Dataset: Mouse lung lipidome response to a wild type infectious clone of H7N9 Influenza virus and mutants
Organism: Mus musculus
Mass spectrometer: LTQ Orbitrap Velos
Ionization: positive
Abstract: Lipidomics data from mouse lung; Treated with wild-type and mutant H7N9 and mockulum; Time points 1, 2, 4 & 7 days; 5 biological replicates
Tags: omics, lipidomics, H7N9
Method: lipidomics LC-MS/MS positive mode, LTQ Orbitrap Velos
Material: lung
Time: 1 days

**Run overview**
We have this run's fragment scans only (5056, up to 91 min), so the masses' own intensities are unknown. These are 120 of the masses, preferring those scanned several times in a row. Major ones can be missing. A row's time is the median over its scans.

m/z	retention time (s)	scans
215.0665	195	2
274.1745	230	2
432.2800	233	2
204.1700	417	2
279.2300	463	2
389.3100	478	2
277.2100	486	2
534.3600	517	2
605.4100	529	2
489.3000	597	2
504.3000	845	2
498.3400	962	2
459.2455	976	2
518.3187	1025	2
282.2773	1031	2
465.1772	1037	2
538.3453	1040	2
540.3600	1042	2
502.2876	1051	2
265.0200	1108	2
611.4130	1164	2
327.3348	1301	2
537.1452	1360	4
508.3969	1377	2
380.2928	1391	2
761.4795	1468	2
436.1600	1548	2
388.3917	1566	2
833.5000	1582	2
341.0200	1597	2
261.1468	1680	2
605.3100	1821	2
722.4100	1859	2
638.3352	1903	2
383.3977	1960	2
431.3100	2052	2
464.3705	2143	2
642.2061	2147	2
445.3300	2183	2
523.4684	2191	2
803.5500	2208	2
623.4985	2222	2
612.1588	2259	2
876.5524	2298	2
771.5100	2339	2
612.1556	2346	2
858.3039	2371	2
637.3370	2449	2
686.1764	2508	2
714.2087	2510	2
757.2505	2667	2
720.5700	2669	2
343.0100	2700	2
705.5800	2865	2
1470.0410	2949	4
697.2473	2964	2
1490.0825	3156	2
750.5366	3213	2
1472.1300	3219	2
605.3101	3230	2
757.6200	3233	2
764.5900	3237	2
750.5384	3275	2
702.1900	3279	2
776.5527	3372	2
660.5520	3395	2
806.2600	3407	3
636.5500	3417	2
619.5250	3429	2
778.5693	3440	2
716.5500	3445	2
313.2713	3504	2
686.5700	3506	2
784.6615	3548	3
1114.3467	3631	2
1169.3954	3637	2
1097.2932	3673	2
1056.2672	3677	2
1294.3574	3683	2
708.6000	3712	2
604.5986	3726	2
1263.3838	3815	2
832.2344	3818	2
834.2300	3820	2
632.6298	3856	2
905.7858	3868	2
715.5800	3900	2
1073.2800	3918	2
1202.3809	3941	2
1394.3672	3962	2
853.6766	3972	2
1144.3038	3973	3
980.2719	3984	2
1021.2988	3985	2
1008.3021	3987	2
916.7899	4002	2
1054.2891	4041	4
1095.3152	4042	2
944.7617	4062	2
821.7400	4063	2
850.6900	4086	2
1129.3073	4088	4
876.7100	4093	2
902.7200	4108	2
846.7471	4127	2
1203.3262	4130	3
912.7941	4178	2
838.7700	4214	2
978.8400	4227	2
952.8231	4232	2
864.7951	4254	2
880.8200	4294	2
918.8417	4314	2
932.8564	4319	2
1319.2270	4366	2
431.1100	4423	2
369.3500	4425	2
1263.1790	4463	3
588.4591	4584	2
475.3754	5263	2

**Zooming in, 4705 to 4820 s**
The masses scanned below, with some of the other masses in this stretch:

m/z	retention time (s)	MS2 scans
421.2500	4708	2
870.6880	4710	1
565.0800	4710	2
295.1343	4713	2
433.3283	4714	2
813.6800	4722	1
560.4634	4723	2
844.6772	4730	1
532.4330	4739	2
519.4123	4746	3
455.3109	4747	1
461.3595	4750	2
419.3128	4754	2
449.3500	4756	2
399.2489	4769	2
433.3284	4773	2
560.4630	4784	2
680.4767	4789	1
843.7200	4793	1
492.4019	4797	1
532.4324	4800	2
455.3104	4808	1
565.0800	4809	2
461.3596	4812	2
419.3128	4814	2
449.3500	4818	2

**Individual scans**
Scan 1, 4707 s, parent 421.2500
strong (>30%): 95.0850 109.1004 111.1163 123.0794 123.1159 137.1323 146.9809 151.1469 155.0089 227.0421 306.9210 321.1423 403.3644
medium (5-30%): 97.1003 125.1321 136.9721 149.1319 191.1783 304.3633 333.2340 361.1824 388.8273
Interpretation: Low-mass fragments fit 151.1469 C11H19+, 149.1319 C11H17+, 137.1323 C10H17+, 125.1321 C9H17+, 123.1159 C9H15+, 111.1163 C8H15+, 109.1004 C8H13+, 97.1003 C7H13+, 95.0850 C7H11+. Formula: undetermined. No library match.

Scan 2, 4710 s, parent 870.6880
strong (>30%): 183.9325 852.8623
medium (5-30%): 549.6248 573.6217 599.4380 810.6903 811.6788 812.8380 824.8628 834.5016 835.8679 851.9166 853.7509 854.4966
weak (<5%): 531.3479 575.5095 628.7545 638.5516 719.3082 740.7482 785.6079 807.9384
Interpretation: Ion formula probably C50H97NO8P+. Much of the strong signal is not assigned to this ion.

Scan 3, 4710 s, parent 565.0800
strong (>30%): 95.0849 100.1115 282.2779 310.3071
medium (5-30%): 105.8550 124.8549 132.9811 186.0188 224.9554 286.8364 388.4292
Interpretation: Ion formula probably C16H27N2O16P2+. This scan alone may not settle the call.

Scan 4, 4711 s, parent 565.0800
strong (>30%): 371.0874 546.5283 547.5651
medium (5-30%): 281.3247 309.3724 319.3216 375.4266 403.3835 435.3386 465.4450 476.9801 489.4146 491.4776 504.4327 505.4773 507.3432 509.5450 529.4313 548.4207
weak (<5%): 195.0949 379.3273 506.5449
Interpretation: [M+H]+ of C16H26N2O16P2; a weak lead is dTDP-D-glucose, Cc1cn(C2CC(O)C(COP(=O)(O)OP(=O)(O)OC3OC(CO)C(O)C(O)C3O)O2)c(=O)[nH]c1=O or something close to it.

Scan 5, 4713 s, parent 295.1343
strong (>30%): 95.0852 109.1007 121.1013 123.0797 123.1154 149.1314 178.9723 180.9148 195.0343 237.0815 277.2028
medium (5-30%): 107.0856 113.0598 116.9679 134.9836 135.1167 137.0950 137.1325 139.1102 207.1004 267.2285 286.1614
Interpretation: Low-mass fragments fit 149.1314 C11H17+, 137.1325 C10H17+, 135.1167 C10H15+, 123.0797 C8H11O+, 121.1013 C9H13+, 113.0598 C6H9O2+, 109.1007 C8H13+, 107.0856 C8H11+, 95.0852 C7H11+. Formula: undetermined. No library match.

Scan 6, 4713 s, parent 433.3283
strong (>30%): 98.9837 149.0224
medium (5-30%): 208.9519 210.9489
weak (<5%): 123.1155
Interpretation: Ion formula probably C27H45O4+. Much of the strong signal is not assigned to this ion.

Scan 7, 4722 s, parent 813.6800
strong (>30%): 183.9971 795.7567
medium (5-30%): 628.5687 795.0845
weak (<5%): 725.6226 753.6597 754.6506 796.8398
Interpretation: Ion formula probably C47H94N2O6P+. This scan alone may not settle the call. Much of the strong signal is not assigned to this ion.

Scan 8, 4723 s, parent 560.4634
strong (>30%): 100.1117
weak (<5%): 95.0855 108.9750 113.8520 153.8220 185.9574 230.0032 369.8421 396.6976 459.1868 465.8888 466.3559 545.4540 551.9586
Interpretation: Ion formula probably C35H62NO4+.
Peak formulas, by exact mass: 100.1117 C6H14N+

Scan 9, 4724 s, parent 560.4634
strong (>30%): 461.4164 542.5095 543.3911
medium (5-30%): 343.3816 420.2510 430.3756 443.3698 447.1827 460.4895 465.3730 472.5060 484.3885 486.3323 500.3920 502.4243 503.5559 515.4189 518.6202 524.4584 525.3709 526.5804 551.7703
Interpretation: Ion formula probably C35H62NO4+. This scan alone may not settle the call.

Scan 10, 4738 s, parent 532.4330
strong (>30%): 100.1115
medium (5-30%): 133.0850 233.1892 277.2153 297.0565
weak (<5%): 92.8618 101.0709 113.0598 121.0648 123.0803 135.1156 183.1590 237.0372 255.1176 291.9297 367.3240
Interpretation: Ion formula probably C33H58NO4+. This scan alone may not settle the call.
Peak formulas, by exact mass: 277.2153 C18H29O2+; 233.1892 C16H25O+; 100.1115 C6H14N+

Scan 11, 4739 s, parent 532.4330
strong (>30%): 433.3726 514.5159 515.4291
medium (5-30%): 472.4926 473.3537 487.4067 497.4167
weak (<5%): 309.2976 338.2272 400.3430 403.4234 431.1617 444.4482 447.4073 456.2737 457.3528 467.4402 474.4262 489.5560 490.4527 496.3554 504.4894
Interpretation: Ion formula probably C33H58NO4+.

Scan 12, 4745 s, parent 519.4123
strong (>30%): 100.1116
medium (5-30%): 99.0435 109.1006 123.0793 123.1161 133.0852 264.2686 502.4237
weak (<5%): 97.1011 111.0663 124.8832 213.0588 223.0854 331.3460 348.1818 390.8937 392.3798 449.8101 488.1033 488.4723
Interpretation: Ion formula probably C31H55N2O4+.
Peak formulas, by exact mass: 123.1161 C9H15+; 123.0793 C8H11O+; 109.1006 C8H13+; 100.1116 C6H14N+; 99.0435 C5H7O2+

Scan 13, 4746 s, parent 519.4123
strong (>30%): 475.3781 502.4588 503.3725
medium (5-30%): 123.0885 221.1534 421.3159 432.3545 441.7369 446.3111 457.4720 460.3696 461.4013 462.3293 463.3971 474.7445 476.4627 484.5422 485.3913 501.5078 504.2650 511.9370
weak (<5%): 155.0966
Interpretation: Ion formula probably C31H55N2O4+. This scan alone may not settle the call. Much of the strong signal is not assigned to this ion.

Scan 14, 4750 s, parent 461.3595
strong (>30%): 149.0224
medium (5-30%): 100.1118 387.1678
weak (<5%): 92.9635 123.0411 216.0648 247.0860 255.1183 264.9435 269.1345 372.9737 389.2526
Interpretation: Ion C29H49O4+, likely [M+H]+ of C29H48O4; structure open. Class: Benzene and substituted derivatives.
Candidates for C29H48O4 [M+H]+, with the chance of each: 1-O-decyl 2-O-undecyl benzene-1,2-dicarboxylate, CCCCCCCCCCCOC(=O)c1ccccc1C(=O)OCCCCCCCCCC 16%; 2-henicosoxycarbonylbenzoic acid, CCCCCCCCCCCCCCCCCCCCCOC(=O)c1ccccc1C(=O)O 10%; 2-O-heptan-2-yl 1-O-tetradecyl benzene-1,2-dicarboxylate, CCCCCCCCCCCCCCOC(=O)c1ccccc1C(=O)OC(C)CCCCC 3%; other 71%
Peak formulas, by exact mass: 149.0224 C8H5O3+

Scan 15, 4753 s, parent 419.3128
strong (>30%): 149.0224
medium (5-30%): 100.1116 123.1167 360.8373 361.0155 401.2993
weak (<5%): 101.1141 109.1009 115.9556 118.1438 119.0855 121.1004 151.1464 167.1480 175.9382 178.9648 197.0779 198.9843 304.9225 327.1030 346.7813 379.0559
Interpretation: [M+H]+ of C26H42O4; a weak lead is Diisononyl phthalate, CC(C)CCCCCCOC(=O)c1ccccc1C(=O)OCCCCCCC(C)C or something close to it.
Candidates for C26H42O4 [M+H]+, with the chance of each: Diisononyl phthalate, CC(C)CCCCCCOC(=O)c1ccccc1C(=O)OCCCCCCC(C)C 49%; other 51%
Peak formulas, by exact mass: 149.0224 C8H5O3+; 123.1167 C9H15+; 109.1009 C8H13+

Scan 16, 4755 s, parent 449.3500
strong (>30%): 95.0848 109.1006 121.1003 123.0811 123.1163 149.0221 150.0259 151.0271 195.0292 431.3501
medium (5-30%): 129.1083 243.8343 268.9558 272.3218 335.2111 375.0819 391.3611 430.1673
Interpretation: Low-mass fragments fit 123.1163 C9H15+, 121.1003 C9H13+, 109.1006 C8H13+, 95.0848 C7H11+. Formula: undetermined. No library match.

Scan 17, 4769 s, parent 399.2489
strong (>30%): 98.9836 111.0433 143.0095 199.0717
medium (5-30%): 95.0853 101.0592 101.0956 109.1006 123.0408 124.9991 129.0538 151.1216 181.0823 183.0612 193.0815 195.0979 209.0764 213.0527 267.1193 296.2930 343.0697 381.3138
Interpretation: Likely Tri(butoxyethyl)phosphate, CCCCOCCOP(=O)(OCCOCCCC)OCCOCCCC or a close isomer (C18H39O7P, [M+H]+). Class: Organic phosphoric acids and derivatives.
Candidates for C18H39O7P [M+H]+, with the chance of each: Tri(butoxyethyl)phosphate, CCCCOCCOP(=O)(OCCOCCCC)OCCOCCCC 40%; other 60%
Peak formulas, by exact mass: 199.0717 C6H16O5P+; 143.0095 C2H8O5P+; 129.0538 C6H9O3+; 124.9991 C2H6O4P+; 111.0433 C6H7O2+; 109.1006 C8H13+; 101.0956 C6H13O+; 101.0592 C5H9O2+; 98.9836 H4O4P+; 95.0853 C7H11+

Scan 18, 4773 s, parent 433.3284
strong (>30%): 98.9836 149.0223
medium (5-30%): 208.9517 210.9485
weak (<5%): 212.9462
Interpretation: Ion formula probably C27H45O4+. Much of the strong signal is not assigned to this ion.

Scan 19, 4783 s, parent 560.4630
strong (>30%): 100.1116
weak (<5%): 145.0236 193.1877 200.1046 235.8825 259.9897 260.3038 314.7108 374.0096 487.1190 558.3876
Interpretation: Ion formula probably C35H62NO4+.
Peak formulas, by exact mass: 100.1116 C6H14N+

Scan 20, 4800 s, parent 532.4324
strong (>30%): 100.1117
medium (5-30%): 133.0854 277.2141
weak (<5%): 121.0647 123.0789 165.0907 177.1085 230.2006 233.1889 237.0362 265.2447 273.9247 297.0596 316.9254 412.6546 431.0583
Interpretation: Ion formula probably C33H58NO4+. This scan alone may not settle the call.
Peak formulas, by exact mass: 277.2141 C18H29O2+; 233.1889 C16H25O+; 165.0907 C10H13O2+; 100.1117 C6H14N+

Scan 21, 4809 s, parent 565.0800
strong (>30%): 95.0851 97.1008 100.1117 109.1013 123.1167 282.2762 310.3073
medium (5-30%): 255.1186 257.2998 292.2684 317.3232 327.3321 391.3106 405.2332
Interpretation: Ion formula probably C16H27N2O16P2+. This scan alone may not settle the call.
Candidates for C16H26N2O16P2 [M+H]+, with the chance of each: dTDP-D-glucose, Cc1cn(C2CC(O)C(COP(=O)(O)OP(=O)(O)OC3OC(CO)C(O)C(O)C3O)O2)c(=O)[nH]c1=O 14%; other 86%
Peak formulas, by exact mass: 255.1186 C8H19N2O7+; 123.1167 C9H15+; 109.1013 C8H13+; 100.1117 C6H14N+; 97.1008 C7H13+; 95.0851 C7H11+

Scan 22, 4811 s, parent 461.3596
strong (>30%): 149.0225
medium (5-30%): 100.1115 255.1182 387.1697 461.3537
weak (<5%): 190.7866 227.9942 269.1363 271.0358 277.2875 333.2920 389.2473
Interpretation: Ion C29H49O4+, likely [M+H]+ of C29H48O4; structure open. Class: Benzene and substituted derivatives.
Candidates for C29H48O4 [M+H]+, with the chance of each: 1-O-decyl 2-O-undecyl benzene-1,2-dicarboxylate, CCCCCCCCCCCOC(=O)c1ccccc1C(=O)OCCCCCCCCCC 16%; 2-henicosoxycarbonylbenzoic acid, CCCCCCCCCCCCCCCCCCCCCOC(=O)c1ccccc1C(=O)O 10%; 2-O-heptan-2-yl 1-O-tetradecyl benzene-1,2-dicarboxylate, CCCCCCCCCCCCCCOC(=O)c1ccccc1C(=O)OC(C)CCCCC 3%; other 71%
Peak formulas, by exact mass: 149.0225 C8H5O3+

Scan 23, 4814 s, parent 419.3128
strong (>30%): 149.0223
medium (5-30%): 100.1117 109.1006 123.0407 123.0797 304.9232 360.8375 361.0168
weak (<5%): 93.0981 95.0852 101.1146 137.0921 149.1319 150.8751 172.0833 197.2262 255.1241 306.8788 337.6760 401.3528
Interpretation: [M+H]+ of C26H42O4; a weak lead is Diisononyl phthalate, CC(C)CCCCCCOC(=O)c1ccccc1C(=O)OCCCCCCC(C)C or something close to it.
Candidates for C26H42O4 [M+H]+, with the chance of each: Diisononyl phthalate, CC(C)CCCCCCOC(=O)c1ccccc1C(=O)OCCCCCCC(C)C 49%; other 51%
Peak formulas, by exact mass: 149.1319 C11H17+; 149.0223 C8H5O3+; 123.0797 C8H11O+; 109.1006 C8H13+; 95.0852 C7H11+

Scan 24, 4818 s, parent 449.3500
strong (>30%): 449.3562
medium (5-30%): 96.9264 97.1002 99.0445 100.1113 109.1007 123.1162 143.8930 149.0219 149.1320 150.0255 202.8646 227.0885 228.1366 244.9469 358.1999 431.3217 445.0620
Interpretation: Low-mass fragments fit 149.1320 C11H17+, 123.1162 C9H15+, 109.1007 C8H13+, 100.1113 C6H14N+, 97.1002 C7H13+. Formula: undetermined. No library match.

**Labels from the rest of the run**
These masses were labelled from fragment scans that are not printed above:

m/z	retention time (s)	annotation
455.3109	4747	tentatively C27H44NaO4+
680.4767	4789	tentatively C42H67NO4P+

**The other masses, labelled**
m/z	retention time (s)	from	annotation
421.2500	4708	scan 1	unassigned
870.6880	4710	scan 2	tentatively C50H97NO8P+ (the spectrum may be mixed)
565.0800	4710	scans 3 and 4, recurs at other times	tentatively dTDP-D-glucose or an isomer, C16H26N2O16P2 [M+H]+ (perhaps background, or a peak's tail)
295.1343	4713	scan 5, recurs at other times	unassigned (perhaps background, or a peak's tail)
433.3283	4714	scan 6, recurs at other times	tentatively C27H45O4+ (the spectrum may be mixed) (perhaps background, or a peak's tail)
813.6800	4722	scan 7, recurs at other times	tentatively C47H94N2O6P+ (the spectrum may be mixed) (perhaps background, or a peak's tail)
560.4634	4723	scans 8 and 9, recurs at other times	tentatively C35H62NO4+ (perhaps background, or a peak's tail)
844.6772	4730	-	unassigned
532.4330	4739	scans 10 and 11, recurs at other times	tentatively C33H58NO4+ (perhaps background, or a peak's tail)
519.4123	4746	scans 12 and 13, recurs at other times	tentatively C31H55N2O4+ (perhaps background, or a peak's tail)
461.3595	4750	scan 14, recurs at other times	probably C29H48O4 [M+H]+ (perhaps background, or a peak's tail)
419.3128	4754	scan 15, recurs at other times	tentatively Diisononyl phthalate or an isomer, C26H42O4 [M+H]+, usually a lab contaminant (perhaps background, or a peak's tail)
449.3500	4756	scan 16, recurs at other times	unassigned (perhaps background, or a peak's tail)
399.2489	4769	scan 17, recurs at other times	likely Tri(butoxyethyl)phosphate or an isomer, C18H39O7P [M+H]+, usually a lab contaminant (perhaps background, or a peak's tail)
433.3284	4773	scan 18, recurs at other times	tentatively C27H45O4+ (the spectrum may be mixed) (perhaps background, or a peak's tail)
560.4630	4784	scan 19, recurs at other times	tentatively C35H62NO4+ (perhaps background, or a peak's tail)
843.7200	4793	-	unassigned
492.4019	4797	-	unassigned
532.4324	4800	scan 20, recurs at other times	tentatively C33H58NO4+ (perhaps background, or a peak's tail)
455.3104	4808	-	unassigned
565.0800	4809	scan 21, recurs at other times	tentatively C16H27N2O16P2+ (perhaps background, or a peak's tail)
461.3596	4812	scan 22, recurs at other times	probably C29H48O4 [M+H]+ (perhaps background, or a peak's tail)
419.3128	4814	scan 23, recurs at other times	tentatively Diisononyl phthalate or an isomer, C26H42O4 [M+H]+, usually a lab contaminant (perhaps background, or a peak's tail)
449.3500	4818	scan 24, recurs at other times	unassigned (perhaps background, or a peak's tail)